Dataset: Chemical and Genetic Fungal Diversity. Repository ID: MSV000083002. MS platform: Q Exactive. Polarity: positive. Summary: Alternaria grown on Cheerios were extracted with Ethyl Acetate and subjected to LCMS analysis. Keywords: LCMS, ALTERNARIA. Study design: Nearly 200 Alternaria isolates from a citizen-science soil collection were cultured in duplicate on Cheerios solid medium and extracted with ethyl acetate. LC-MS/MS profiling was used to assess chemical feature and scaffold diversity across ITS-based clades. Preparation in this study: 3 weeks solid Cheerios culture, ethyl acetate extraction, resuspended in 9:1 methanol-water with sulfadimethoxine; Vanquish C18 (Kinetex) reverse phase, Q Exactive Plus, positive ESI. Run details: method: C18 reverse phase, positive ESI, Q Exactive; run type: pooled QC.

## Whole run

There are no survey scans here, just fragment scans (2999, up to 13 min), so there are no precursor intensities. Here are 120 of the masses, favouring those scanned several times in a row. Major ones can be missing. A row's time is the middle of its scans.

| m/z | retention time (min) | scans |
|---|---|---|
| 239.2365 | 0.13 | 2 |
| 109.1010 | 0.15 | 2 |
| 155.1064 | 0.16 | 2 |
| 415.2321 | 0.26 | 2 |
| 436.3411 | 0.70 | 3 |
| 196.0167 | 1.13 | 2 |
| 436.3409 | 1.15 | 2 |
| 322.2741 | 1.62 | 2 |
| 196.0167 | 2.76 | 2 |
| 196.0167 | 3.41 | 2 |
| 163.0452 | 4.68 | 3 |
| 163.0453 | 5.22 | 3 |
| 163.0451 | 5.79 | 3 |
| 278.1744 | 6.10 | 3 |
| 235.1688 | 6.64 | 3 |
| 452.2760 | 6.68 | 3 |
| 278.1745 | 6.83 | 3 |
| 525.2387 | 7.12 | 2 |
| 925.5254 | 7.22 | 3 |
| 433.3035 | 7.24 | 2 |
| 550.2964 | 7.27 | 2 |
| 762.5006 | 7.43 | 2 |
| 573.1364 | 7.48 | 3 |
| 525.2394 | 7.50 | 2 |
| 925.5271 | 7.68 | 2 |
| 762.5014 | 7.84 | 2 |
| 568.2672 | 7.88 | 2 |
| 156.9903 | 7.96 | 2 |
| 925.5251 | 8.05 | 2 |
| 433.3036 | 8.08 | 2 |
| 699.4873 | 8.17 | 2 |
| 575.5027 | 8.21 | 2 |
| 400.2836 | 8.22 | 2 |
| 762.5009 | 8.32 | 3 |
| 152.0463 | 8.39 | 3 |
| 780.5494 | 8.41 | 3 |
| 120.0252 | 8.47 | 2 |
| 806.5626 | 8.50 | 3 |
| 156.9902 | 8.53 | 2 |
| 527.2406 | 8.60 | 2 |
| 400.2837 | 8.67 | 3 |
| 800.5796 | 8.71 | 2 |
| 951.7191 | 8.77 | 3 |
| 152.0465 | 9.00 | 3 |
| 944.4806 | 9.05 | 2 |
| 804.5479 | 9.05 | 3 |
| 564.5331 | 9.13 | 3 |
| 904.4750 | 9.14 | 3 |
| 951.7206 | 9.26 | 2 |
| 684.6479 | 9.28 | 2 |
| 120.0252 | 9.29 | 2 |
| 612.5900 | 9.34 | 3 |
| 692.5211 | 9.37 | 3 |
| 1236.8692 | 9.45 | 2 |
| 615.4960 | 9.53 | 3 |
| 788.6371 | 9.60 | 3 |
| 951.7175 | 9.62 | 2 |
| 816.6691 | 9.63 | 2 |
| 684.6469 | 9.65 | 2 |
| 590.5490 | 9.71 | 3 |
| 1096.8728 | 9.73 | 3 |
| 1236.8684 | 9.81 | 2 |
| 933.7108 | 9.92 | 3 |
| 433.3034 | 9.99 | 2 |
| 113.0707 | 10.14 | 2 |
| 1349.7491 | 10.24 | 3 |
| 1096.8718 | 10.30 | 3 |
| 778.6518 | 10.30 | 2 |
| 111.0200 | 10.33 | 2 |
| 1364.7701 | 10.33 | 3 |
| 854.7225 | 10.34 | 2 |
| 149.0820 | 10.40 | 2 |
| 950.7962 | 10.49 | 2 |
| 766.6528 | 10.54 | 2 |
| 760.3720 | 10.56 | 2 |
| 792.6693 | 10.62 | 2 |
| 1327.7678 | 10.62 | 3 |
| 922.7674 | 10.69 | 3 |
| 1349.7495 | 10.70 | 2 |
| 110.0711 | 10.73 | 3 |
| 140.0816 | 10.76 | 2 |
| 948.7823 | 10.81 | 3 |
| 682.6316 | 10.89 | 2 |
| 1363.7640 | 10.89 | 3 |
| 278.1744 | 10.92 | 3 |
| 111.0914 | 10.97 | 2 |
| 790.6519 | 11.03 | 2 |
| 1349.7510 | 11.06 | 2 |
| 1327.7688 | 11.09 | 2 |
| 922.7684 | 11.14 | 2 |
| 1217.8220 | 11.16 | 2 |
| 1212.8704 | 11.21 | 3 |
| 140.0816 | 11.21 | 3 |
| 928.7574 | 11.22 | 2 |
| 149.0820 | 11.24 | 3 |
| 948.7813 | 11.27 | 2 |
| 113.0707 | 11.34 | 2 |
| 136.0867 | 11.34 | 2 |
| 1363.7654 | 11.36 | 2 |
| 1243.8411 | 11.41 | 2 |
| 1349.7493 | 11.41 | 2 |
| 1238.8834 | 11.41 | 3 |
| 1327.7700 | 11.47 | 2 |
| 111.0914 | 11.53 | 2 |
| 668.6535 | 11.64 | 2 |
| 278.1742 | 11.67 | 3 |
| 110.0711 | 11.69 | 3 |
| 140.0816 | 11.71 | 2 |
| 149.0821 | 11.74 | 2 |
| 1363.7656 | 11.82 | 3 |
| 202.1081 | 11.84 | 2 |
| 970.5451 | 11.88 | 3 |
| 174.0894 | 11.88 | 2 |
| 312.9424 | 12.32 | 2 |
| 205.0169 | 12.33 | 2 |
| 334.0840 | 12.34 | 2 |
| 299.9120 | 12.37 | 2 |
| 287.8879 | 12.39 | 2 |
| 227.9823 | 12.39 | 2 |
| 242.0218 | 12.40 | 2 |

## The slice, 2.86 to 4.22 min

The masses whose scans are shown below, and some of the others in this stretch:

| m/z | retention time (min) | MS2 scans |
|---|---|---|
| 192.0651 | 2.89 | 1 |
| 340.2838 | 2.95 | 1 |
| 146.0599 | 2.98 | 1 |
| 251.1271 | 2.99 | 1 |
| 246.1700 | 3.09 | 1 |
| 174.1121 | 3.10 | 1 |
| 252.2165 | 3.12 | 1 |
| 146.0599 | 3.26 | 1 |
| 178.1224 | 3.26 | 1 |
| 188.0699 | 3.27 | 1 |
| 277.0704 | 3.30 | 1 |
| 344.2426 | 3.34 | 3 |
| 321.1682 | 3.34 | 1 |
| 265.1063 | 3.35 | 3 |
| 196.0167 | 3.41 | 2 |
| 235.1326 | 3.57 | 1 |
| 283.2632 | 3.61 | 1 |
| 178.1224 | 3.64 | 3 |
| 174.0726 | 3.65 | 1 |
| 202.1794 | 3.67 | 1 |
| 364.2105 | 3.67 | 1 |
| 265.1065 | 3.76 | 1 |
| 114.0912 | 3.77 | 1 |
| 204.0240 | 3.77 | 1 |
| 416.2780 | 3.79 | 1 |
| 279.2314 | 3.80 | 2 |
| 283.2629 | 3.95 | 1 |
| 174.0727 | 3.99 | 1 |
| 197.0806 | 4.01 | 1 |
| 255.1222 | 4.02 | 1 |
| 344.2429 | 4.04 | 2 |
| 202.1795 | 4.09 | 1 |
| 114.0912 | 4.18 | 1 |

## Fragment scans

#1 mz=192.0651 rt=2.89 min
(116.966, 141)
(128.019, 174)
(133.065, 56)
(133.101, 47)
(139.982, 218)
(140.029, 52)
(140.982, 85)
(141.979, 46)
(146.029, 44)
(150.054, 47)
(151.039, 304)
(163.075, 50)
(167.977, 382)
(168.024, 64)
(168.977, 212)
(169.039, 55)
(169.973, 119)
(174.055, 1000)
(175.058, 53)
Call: Composition C10H10NO3+; not identified further.
Peaks: 133.065 = C9H9O+ (loss of CHNO2) | 150.054 = C8H8NO2+ (loss of C2H2O) | 151.039 = C8H7O3+ (loss of C2H3N) | 174.055 = C10H8NO2+ (loss of H2O)

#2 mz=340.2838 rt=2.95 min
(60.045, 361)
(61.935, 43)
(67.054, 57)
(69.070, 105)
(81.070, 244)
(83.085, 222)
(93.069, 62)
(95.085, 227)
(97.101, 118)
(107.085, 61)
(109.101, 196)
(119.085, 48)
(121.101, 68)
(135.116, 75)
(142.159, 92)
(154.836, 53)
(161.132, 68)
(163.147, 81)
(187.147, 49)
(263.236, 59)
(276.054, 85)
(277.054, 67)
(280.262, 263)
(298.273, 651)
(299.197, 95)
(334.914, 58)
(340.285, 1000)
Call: Composition C20H38NO3+; not identified further.
Peaks: 60.045 = C2H6NO+ | 67.054 = C5H7+ | 69.070 = C5H9+ | 81.070 = C6H9+ | 83.085 = C6H11+ | 93.069 = C7H9+ | 95.085 = C7H11+ | 97.101 = C7H13+ | 107.085 = C8H11+ | 109.101 = C8H13+ | 119.085 = C9H11+ | 121.101 = C9H13+ | 135.116 = C10H15+ | 142.159 = C9H20N+ (loss of C11H18O3) | 161.132 = C12H17+ | 163.147 = C12H19+ (loss of C8H19NO3) | 187.147 = C14H19+ | 263.236 = C18H31O+ (loss of C2H7NO2) | 280.262 = C18H34NO+ (loss of C2H4O2) | 298.273 = C18H36NO2+ (loss of C2H2O) | 340.285 = C20H38NO3+ (precursor)

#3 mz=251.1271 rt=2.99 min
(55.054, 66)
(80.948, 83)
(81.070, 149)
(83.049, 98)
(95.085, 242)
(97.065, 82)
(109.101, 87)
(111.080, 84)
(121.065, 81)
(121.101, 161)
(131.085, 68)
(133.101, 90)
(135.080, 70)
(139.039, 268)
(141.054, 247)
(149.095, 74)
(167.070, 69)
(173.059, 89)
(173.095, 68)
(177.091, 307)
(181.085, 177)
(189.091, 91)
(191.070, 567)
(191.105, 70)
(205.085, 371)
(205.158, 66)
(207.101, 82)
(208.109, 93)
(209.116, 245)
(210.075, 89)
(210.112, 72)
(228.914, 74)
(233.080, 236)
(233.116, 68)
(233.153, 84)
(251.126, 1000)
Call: Likely formula C14H18O4 ([M+H]+, ion C14H19O4+).
Peaks: 55.054 = C4H7+ (loss of C10H12O4) | 81.070 = C6H9+ (loss of C8H10O4) | 83.049 = C5H7O+ (loss of C9H12O3) | 95.085 = C7H11+ (loss of C7H8O4) | 97.065 = C6H9O+ (loss of C8H10O3) | 109.101 = C8H13+ (loss of C6H6O4) | 111.080 = C7H11O+ (loss of C7H8O3) | 121.065 = C8H9O+ (loss of C6H10O3) | 121.101 = C9H13+ (loss of C5H6O4) | 131.085 = C10H11+ (loss of C4H8O4) | 133.101 = C10H13+ (loss of C4H6O4) | 135.080 = C9H11O+ (loss of C5H8O3) | 139.039 = C7H7O3+ (loss of C7H12O) | 141.054 = C7H9O3+ (loss of C7H10O) | 149.095 = C10H13O+ (loss of C4H6O3) | 167.070 = C9H11O3+ (loss of C5H8O) | 173.059 = C11H9O2+ | 173.095 = C12H13O+ (loss of C2H6O3) | 177.091 = C11H13O2+ (loss of C3H6O2) | 181.085 = C10H13O3+ (loss of C4H6O) | 189.091 = C12H13O2+ (loss of C2H6O2) | 191.070 = C11H11O3+ (loss of C3H8O) | 191.105 = C12H15O2+ (loss of C2H4O2) | 205.085 = C12H13O3+ (loss of C2H6O) | 207.101 = C12H15O3+ (loss of C2H4O) | 208.109 = C12H16O3+• | 209.116 = C12H17O3+ (loss of C2H2O) | 233.116 = C14H17O3+ (loss of H2O) | 251.126 = C14H19O4+ (precursor)

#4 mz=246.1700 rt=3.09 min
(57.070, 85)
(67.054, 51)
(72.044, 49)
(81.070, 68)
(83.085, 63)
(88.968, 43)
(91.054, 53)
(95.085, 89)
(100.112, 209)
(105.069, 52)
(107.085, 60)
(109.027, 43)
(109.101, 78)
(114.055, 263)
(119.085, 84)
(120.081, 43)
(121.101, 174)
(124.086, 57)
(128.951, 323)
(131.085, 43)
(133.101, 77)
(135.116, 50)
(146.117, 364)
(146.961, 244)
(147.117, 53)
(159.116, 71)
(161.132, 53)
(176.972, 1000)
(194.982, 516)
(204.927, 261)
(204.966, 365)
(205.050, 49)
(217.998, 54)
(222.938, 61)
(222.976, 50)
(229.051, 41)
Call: Ion formula probably C12H24NO4+. Some main peaks are unassigned, so the spectrum may be mixed.

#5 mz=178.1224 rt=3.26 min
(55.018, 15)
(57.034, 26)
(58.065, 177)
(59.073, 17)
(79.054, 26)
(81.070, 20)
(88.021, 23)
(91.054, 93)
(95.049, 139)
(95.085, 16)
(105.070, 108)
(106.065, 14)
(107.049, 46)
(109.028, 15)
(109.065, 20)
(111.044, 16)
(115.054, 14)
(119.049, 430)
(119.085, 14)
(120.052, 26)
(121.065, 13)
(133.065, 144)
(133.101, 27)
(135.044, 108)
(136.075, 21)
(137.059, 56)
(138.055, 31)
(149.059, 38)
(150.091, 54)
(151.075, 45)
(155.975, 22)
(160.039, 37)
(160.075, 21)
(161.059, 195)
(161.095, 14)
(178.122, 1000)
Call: Composition C11H16NO+; not identified further.
Ranked candidates for C11H16NO [M]+: 0.25 (2-formylphenyl)methyl-trimethylazanium, C[N+](C)(C)Cc1ccccc1C=O | 0.04 trimethyl(phenacyl)azanium, C[N+](C)(C)CC(=O)c1ccccc1 | 0.03 (3-formylphenyl)methyl-trimethylazanium, C[N+](C)(C)Cc1cccc(C=O)c1 | 0.68 not listed
Peaks: 57.034 = C3H5O+ (loss of C8H11N) | 58.065 = C3H8N+ (loss of C8H8O) | 79.054 = C6H7+ (loss of C5H9NO) | 81.070 = C6H9+ (loss of C5H7NO) | 91.054 = C7H7+ (loss of C4H9NO) | 95.049 = C6H7O+ (loss of C5H9N) | 105.070 = C8H9+ (loss of C3H7NO) | 107.049 = C7H7O+ (loss of C4H9N) | 109.065 = C7H9O+ (loss of C4H7N) | 119.049 = C8H7O+ (loss of C3H9N) | 133.065 = C9H9O+ (loss of C2H7N) | 133.101 = C10H13+ (loss of CH3NO) | 136.075 = C8H10NO+ (loss of C3H6) | 150.091 = C9H12NO+ (loss of C2H4) | 178.122 = C11H16NO+ (precursor)

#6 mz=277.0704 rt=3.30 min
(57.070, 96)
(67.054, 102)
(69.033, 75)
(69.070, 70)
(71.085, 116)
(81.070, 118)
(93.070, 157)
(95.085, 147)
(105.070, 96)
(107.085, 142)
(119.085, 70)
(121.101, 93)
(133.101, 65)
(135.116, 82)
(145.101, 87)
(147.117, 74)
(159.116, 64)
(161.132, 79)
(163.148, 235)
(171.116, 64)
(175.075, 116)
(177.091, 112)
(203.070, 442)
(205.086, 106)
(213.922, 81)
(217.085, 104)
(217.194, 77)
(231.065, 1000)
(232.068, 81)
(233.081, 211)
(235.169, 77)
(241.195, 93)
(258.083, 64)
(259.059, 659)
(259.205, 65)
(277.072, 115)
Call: Likely formula C14H12O6 ([M+H]+, ion C14H13O6+).
Peaks: 67.054 = C5H7+ | 69.033 = C4H5O+ | 81.070 = C6H9+ (loss of C8H4O6) | 93.070 = C7H9+ (loss of C7H4O6) | 105.070 = C8H9+ (loss of C6H4O6) | 145.101 = C11H13+ (loss of C3O6) | 175.075 = C11H11O2+ (loss of C3H2O4) | 177.091 = C11H13O2+ (loss of C3O4) | 203.070 = C12H11O3+ (loss of C2H2O3) | 205.086 = C12H13O3+ (loss of C2O3) | 231.065 = C13H11O4+ (loss of CH2O2) | 233.081 = C13H13O4+ (loss of CO2) | 259.059 = C14H11O5+ (loss of H2O) | 277.072 = C14H13O6+ (precursor)

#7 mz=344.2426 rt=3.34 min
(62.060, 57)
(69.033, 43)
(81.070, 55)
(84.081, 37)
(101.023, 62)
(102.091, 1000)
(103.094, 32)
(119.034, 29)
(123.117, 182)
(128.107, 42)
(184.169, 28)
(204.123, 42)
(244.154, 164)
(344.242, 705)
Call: Composition C18H34NO5+; not identified further. Likely class: Fatty Acyls.
Peaks: 62.060 = C2H8NO+ | 69.033 = C4H5O+ | 81.070 = C6H9+ | 101.023 = C4H5O3+ | 102.091 = C5H12NO+ | 123.117 = C9H15+ | 128.107 = C7H14NO+ | 204.123 = C9H18NO4+ (loss of C9H16O) | 244.154 = C12H22NO4+ (loss of C6H12O) | 344.242 = C18H34NO5+ (precursor)

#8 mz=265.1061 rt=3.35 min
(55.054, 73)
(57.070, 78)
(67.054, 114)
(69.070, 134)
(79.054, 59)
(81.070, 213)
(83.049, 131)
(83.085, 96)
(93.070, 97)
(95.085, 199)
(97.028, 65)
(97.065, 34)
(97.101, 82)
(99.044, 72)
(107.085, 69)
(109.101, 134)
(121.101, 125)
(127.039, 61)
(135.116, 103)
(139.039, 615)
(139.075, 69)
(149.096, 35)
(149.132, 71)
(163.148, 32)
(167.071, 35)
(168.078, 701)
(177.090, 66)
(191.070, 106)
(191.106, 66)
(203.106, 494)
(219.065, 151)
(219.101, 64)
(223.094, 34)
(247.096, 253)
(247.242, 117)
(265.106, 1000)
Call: Composition C14H17O5+; not identified further.
Peaks: 55.054 = C4H7+ | 57.070 = C4H9+ | 67.054 = C5H7+ (loss of C9H10O5) | 69.070 = C5H9+ (loss of C9H8O5) | 79.054 = C6H7+ (loss of C8H10O5) | 81.070 = C6H9+ (loss of C8H8O5) | 83.049 = C5H7O+ (loss of C9H10O4) | 83.085 = C6H11+ (loss of C8H6O5) | 93.070 = C7H9+ (loss of C7H8O5) | 95.085 = C7H11+ (loss of C7H6O5) | 97.028 = C5H5O2+ (loss of C9H12O3) | 97.065 = C6H9O+ (loss of C8H8O4) | 97.101 = C7H13+ (loss of C7H4O5) | 99.044 = C5H7O2+ (loss of C9H10O3) | 107.085 = C8H11+ (loss of C6H6O5) | 109.101 = C8H13+ (loss of C6H4O5) | 121.101 = C9H13+ (loss of C5H4O5) | 127.039 = C6H7O3+ (loss of C8H10O2) | 135.116 = C10H15+ (loss of C4H2O5) | 139.039 = C7H7O3+ (loss of C7H10O2) | 139.075 = C8H11O2+ (loss of C6H6O3) | 149.096 = C10H13O+ (loss of C4H4O4) | 149.132 = C11H17+ (loss of C3O5) | 167.071 = C9H11O3+ (loss of C5H6O2) | 168.078 = C9H12O3+• | 177.090 = C11H13O2+ (loss of C3H4O3) | 191.070 = C11H11O3+ (loss of C3H6O2) | 191.106 = C12H15O2+ (loss of C2H2O3) | 203.106 = C13H15O2+ (loss of CH2O3) | 219.065 = C12H11O4+ (loss of C2H6O) | 219.101 = C13H15O3+ (loss of CH2O2) | 247.096 = C14H15O4+ (loss of H2O) | 265.106 = C14H17O5+ (precursor)

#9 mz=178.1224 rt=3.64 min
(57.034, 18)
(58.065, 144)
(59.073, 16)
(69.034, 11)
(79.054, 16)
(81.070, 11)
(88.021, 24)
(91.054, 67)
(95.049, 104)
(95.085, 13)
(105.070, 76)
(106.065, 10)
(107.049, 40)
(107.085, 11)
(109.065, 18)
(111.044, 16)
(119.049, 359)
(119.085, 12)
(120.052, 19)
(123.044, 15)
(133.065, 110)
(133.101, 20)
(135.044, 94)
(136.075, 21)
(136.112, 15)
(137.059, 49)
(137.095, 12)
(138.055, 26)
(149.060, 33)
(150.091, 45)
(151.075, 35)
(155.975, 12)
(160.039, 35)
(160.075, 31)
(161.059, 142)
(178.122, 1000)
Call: Composition C11H16NO+; not identified further.
Ranked candidates for C11H16NO [M]+: 0.25 (2-formylphenyl)methyl-trimethylazanium, C[N+](C)(C)Cc1ccccc1C=O | 0.04 trimethyl(phenacyl)azanium, C[N+](C)(C)CC(=O)c1ccccc1 | 0.03 (3-formylphenyl)methyl-trimethylazanium, C[N+](C)(C)Cc1cccc(C=O)c1 | 0.68 not listed
Peaks: 57.034 = C3H5O+ (loss of C8H11N) | 58.065 = C3H8N+ (loss of C8H8O) | 79.054 = C6H7+ (loss of C5H9NO) | 91.054 = C7H7+ (loss of C4H9NO) | 95.049 = C6H7O+ (loss of C5H9N) | 105.070 = C8H9+ (loss of C3H7NO) | 107.049 = C7H7O+ (loss of C4H9N) | 109.065 = C7H9O+ (loss of C4H7N) | 119.049 = C8H7O+ (loss of C3H9N) | 133.065 = C9H9O+ (loss of C2H7N) | 133.101 = C10H13+ (loss of CH3NO) | 136.075 = C8H10NO+ (loss of C3H6) | 136.112 = C9H14N+ (loss of C2H2O) | 150.091 = C9H12NO+ (loss of C2H4) | 178.122 = C11H16NO+ (precursor)

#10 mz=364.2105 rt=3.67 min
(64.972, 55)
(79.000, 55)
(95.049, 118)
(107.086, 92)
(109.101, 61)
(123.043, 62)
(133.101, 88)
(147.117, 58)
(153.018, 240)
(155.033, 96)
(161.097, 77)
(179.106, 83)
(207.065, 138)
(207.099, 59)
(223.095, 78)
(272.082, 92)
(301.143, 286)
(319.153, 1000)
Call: Composition C20H30NO5+; not identified further.
Peaks: 95.049 = C6H7O+ | 107.086 = C8H11+ | 109.101 = C8H13+ | 123.043 = C7H7O2+ | 133.101 = C10H13+ | 147.117 = C11H15+ | 153.018 = C7H5O4+ | 155.033 = C7H7O4+ | 179.106 = C11H15O2+ (loss of C9H15NO3) | 207.065 = C11H11O4+ (loss of C9H19NO) | 223.095 = C12H15O4+ (loss of C8H15NO) | 301.143 = C18H21O4+ | 319.153 = C18H23O5+ (loss of C2H7N)

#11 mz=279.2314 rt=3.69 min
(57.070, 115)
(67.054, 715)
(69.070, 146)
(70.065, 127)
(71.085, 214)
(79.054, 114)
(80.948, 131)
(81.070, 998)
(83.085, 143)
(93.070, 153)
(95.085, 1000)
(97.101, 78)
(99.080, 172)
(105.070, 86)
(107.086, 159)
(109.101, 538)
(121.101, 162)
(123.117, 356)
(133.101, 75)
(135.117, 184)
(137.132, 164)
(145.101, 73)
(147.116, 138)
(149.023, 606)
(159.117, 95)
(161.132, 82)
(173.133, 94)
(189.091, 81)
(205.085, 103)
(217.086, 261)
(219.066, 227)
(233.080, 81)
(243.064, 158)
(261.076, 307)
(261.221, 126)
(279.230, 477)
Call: Precursor ion composition C18H31O2+; no structure assigned.
Peaks: 57.070 = C4H9+ | 67.054 = C5H7+ | 69.070 = C5H9+ | 71.085 = C5H11+ | 79.054 = C6H7+ | 81.070 = C6H9+ (loss of C12H22O2) | 83.085 = C6H11+ (loss of C12H20O2) | 93.070 = C7H9+ (loss of C11H22O2) | 95.085 = C7H11+ (loss of C11H20O2) | 97.101 = C7H13+ (loss of C11H18O2) | 99.080 = C6H11O+ (loss of C12H20O) | 105.070 = C8H9+ (loss of C10H22O2) | 107.086 = C8H11+ (loss of C10H20O2) | 109.101 = C8H13+ (loss of C10H18O2) | 121.101 = C9H13+ (loss of C9H18O2) | 123.117 = C9H15+ (loss of C9H16O2) | 133.101 = C10H13+ (loss of C8H18O2) | 135.117 = C10H15+ (loss of C8H16O2) | 137.132 = C10H17+ (loss of C8H14O2) | 145.101 = C11H13+ | 147.116 = C11H15+ (loss of C7H16O2) | 161.132 = C12H17+ (loss of C6H14O2) | 261.221 = C18H29O+ (loss of H2O) | 279.230 = C18H31O2+ (precursor)

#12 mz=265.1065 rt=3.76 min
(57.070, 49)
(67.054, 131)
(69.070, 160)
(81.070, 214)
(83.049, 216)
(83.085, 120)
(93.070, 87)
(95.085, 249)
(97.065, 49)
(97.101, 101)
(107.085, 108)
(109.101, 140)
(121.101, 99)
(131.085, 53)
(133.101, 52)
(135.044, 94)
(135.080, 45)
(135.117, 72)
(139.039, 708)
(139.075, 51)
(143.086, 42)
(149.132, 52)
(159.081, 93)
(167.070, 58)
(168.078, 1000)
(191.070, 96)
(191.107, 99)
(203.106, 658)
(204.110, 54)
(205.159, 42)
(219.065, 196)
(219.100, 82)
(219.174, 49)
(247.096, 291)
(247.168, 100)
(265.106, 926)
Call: Composition C14H17O5+; not identified further.
Peaks: 57.070 = C4H9+ | 67.054 = C5H7+ (loss of C9H10O5) | 69.070 = C5H9+ (loss of C9H8O5) | 81.070 = C6H9+ (loss of C8H8O5) | 83.049 = C5H7O+ (loss of C9H10O4) | 83.085 = C6H11+ (loss of C8H6O5) | 93.070 = C7H9+ (loss of C7H8O5) | 95.085 = C7H11+ (loss of C7H6O5) | 97.065 = C6H9O+ (loss of C8H8O4) | 97.101 = C7H13+ (loss of C7H4O5) | 107.085 = C8H11+ (loss of C6H6O5) | 109.101 = C8H13+ (loss of C6H4O5) | 121.101 = C9H13+ (loss of C5H4O5) | 131.085 = C10H11+ (loss of C4H6O5) | 133.101 = C10H13+ (loss of C4H4O5) | 135.044 = C8H7O2+ (loss of C6H10O3) | 135.080 = C9H11O+ (loss of C5H6O4) | 135.117 = C10H15+ (loss of C4H2O5) | 139.039 = C7H7O3+ (loss of C7H10O2) | 139.075 = C8H11O2+ (loss of C6H6O3) | 143.086 = C11H11+ (loss of C3H6O5) | 149.132 = C11H17+ (loss of C3O5) | 159.081 = C11H11O+ (loss of C3H6O4) | 167.070 = C9H11O3+ (loss of C5H6O2) | 168.078 = C9H12O3+• | 191.070 = C11H11O3+ (loss of C3H6O2) | 191.107 = C12H15O2+ (loss of C2H2O3) | 203.106 = C13H15O2+ (loss of CH2O3) | 219.065 = C12H11O4+ (loss of C2H6O) | 247.096 = C14H15O4+ (loss of H2O) | 265.106 = C14H17O5+ (precursor)

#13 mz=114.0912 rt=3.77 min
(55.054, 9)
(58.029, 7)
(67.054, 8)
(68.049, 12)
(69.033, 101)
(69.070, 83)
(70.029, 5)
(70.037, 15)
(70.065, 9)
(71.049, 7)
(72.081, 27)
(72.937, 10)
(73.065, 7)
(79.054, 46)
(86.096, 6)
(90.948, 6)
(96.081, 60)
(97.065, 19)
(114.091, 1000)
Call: Composition C6H12NO+; not identified further.
Peaks: 55.054 = C4H7+ (loss of C2H5NO) | 58.029 = C2H4NO+ (loss of C4H8) | 67.054 = C5H7+ (loss of CH5NO) | 68.049 = C4H6N+ (loss of C2H6O) | 69.033 = C4H5O+ (loss of C2H7N) | 69.070 = C5H9+ (loss of CH3NO) | 70.029 = C3H4NO+ (loss of C3H8) | 70.065 = C4H8N+ (loss of C2H4O) | 71.049 = C4H7O+ (loss of C2H5N) | 72.081 = C4H10N+ (loss of C2H2O) | 73.065 = C4H9O+ (loss of C2H3N) | 79.054 = C6H7+ (loss of H2O + NH3) | 86.096 = C5H12N+ (loss of CO) | 96.081 = C6H10N+ (loss of H2O) | 97.065 = C6H9O+ (loss of NH3) | 114.091 = C6H12NO+ (precursor)

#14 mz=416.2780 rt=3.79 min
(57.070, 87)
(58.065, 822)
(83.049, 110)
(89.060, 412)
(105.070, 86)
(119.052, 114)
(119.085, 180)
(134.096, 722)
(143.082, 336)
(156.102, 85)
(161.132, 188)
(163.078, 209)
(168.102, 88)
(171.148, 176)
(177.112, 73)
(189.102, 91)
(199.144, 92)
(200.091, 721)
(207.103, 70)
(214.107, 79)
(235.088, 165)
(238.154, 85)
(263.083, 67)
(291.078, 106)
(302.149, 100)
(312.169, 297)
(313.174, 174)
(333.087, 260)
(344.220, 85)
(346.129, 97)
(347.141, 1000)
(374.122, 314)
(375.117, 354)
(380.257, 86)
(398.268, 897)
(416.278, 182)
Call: Likely formula C25H37NO4 ([M+H]+, ion C25H38NO4+).
Peaks: 57.070 = C4H9+ | 58.065 = C3H8N+ | 83.049 = C5H7O+ | 105.070 = C8H9+ | 119.085 = C9H11+ | 134.096 = C9H12N+ | 156.102 = C8H14NO2+ | 161.132 = C12H17+ | 168.102 = C9H14NO2+ | 200.091 = C9H14NO4+ | 214.107 = C10H16NO4+ | 344.220 = C21H30NO3+ (loss of C4H8O) | 380.257 = C25H34NO2+ (loss of 2 H2O) | 398.268 = C25H36NO3+ (loss of H2O) | 416.278 = C25H38NO4+ (precursor)

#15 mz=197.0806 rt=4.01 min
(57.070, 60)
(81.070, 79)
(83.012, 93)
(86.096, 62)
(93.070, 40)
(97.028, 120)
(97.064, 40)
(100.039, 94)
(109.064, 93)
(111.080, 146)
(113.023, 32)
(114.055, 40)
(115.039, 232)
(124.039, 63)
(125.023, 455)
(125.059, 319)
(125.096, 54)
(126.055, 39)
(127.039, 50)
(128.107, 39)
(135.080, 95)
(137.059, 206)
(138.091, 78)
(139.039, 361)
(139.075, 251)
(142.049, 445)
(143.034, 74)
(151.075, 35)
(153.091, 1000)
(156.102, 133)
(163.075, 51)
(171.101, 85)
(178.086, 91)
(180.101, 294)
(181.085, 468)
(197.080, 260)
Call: Composition C10H13O4+; not identified further.
Peaks: 57.070 = C4H9+ (loss of C6H4O4) | 81.070 = C6H9+ (loss of C4H4O4) | 83.012 = C4H3O2+ (loss of C6H10O2) | 93.070 = C7H9+ (loss of C3H4O4) | 97.028 = C5H5O2+ (loss of C5H8O2) | 97.064 = C6H9O+ (loss of C4H4O3) | 109.064 = C7H9O+ (loss of C3H4O3) | 111.080 = C7H11O+ (loss of C3H2O3) | 115.039 = C5H7O3+ (loss of C5H6O) | 125.023 = C6H5O3+ (loss of C4H8O) | 125.059 = C7H9O2+ (loss of C3H4O2) | 125.096 = C8H13O+ (loss of C2O3) | 127.039 = C6H7O3+ (loss of C4H6O) | 135.080 = C9H11O+ (loss of CH2O3) | 137.059 = C8H9O2+ (loss of C2H4O2) | 139.039 = C7H7O3+ (loss of C3H6O) | 139.075 = C8H11O2+ (loss of C2H2O2) | 143.034 = C6H7O4+ (loss of C4H6) | 153.091 = C9H13O2+ (loss of CO2) | 197.080 = C10H13O4+ (precursor)

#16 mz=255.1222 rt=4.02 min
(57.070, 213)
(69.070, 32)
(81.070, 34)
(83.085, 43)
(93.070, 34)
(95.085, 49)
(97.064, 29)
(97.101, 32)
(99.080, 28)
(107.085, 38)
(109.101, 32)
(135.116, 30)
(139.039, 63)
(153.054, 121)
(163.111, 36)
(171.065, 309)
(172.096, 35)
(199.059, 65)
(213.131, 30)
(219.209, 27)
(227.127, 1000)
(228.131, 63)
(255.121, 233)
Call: Ion formula probably C13H19O5+.
Peaks: 57.070 = C4H9+ (loss of C9H10O5) | 83.085 = C6H11+ (loss of C7H8O5) | 95.085 = C7H11+ (loss of C6H8O5) | 139.039 = C7H7O3+ (loss of C6H12O2) | 153.054 = C8H9O3+ (loss of C5H10O2) | 171.065 = C8H11O4+ (loss of C5H8O) | 199.059 = C9H11O5+ (loss of C4H8) | 227.127 = C12H19O4+ (loss of CO) | 255.121 = C13H19O5+ (precursor)

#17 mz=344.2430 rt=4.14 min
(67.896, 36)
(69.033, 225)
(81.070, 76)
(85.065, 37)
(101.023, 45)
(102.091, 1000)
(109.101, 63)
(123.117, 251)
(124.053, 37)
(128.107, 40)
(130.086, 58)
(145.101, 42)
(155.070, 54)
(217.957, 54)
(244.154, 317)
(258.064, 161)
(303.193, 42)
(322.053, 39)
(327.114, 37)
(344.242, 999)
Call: Likely formula C18H33NO5 ([M+H]+, ion C18H34NO5+). This scan alone may not settle the call.
Peaks: 69.033 = C4H5O+ | 81.070 = C6H9+ | 101.023 = C4H5O3+ | 102.091 = C5H12NO+ | 109.101 = C8H13+ | 123.117 = C9H15+ | 128.107 = C7H14NO+ | 130.086 = C6H12NO2+ | 145.101 = C11H13+ | 155.070 = C8H11O3+ (loss of C10H23NO2) | 244.154 = C12H22NO4+ (loss of C6H12O) | 344.242 = C18H34NO5+ (precursor)

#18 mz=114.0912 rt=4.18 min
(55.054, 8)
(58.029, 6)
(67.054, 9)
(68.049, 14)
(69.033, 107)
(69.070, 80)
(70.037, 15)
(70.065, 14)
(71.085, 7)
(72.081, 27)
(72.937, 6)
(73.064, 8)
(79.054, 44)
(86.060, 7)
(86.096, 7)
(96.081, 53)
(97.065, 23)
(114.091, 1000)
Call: Composition C6H12NO+; not identified further.
Peaks: 55.054 = C4H7+ (loss of C2H5NO) | 58.029 = C2H4NO+ (loss of C4H8) | 67.054 = C5H7+ (loss of CH5NO) | 68.049 = C4H6N+ (loss of C2H6O) | 69.033 = C4H5O+ (loss of C2H7N) | 69.070 = C5H9+ (loss of CH3NO) | 70.065 = C4H8N+ (loss of C2H4O) | 71.085 = C5H11+ (loss of HNCO) | 72.081 = C4H10N+ (loss of C2H2O) | 73.064 = C4H9O+ (loss of C2H3N) | 79.054 = C6H7+ (loss of H2O + NH3) | 86.060 = C4H8NO+ (loss of C2H4) | 86.096 = C5H12N+ (loss of CO) | 96.081 = C6H10N+ (loss of H2O) | 97.065 = C6H9O+ (loss of NH3) | 114.091 = C6H12NO+ (precursor)

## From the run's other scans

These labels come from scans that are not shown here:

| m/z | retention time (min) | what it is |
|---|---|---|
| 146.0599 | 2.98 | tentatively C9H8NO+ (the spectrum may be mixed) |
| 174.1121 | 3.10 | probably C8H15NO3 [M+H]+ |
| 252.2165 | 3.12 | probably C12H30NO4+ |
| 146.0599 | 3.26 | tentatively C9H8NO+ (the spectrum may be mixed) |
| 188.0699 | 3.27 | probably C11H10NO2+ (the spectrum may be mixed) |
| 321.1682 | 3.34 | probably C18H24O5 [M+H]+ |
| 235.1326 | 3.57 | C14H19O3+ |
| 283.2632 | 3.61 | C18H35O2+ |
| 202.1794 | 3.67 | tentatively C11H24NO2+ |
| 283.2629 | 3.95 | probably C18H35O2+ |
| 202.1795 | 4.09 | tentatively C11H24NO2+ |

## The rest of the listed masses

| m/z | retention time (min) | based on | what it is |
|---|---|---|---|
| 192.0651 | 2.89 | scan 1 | C10H10NO3+ |
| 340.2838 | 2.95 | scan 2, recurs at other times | C20H38NO3+ (perhaps background, or a peak's tail) |
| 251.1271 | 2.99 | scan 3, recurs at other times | probably C14H18O4 [M+H]+ (perhaps background, or a peak's tail) |
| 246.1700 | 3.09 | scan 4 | tentatively C12H24NO4+ (the spectrum may be mixed) |
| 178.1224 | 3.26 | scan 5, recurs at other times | C11H16NO+ (perhaps background, or a peak's tail) |
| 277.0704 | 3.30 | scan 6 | probably C14H12O6 [M+H]+ |
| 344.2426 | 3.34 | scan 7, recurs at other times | C18H34NO5+ (perhaps background, or a peak's tail) |
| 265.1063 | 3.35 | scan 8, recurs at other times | C14H17O5+ (perhaps background, or a peak's tail) |
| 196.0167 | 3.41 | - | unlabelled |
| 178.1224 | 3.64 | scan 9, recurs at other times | C11H16NO+ (perhaps background, or a peak's tail) |
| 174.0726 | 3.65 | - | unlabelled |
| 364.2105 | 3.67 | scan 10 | C20H30NO5+ |
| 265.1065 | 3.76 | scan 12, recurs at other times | C14H17O5+ (perhaps background, or a peak's tail) |
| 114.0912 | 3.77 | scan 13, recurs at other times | C6H12NO+ (perhaps background, or a peak's tail) |
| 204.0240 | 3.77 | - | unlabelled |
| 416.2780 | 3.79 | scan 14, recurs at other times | probably C25H37NO4 [M+H]+ (perhaps background, or a peak's tail) |
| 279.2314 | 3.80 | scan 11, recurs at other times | C18H31O2+ (perhaps background, or a peak's tail) |
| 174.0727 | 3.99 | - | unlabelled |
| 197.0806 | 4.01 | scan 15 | C10H13O4+ |
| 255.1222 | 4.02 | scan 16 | tentatively C13H19O5+ |
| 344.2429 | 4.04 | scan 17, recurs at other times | probably C18H33NO5 [M+H]+ (perhaps background, or a peak's tail) |
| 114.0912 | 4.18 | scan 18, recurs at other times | C6H12NO+ (perhaps background, or a peak's tail) |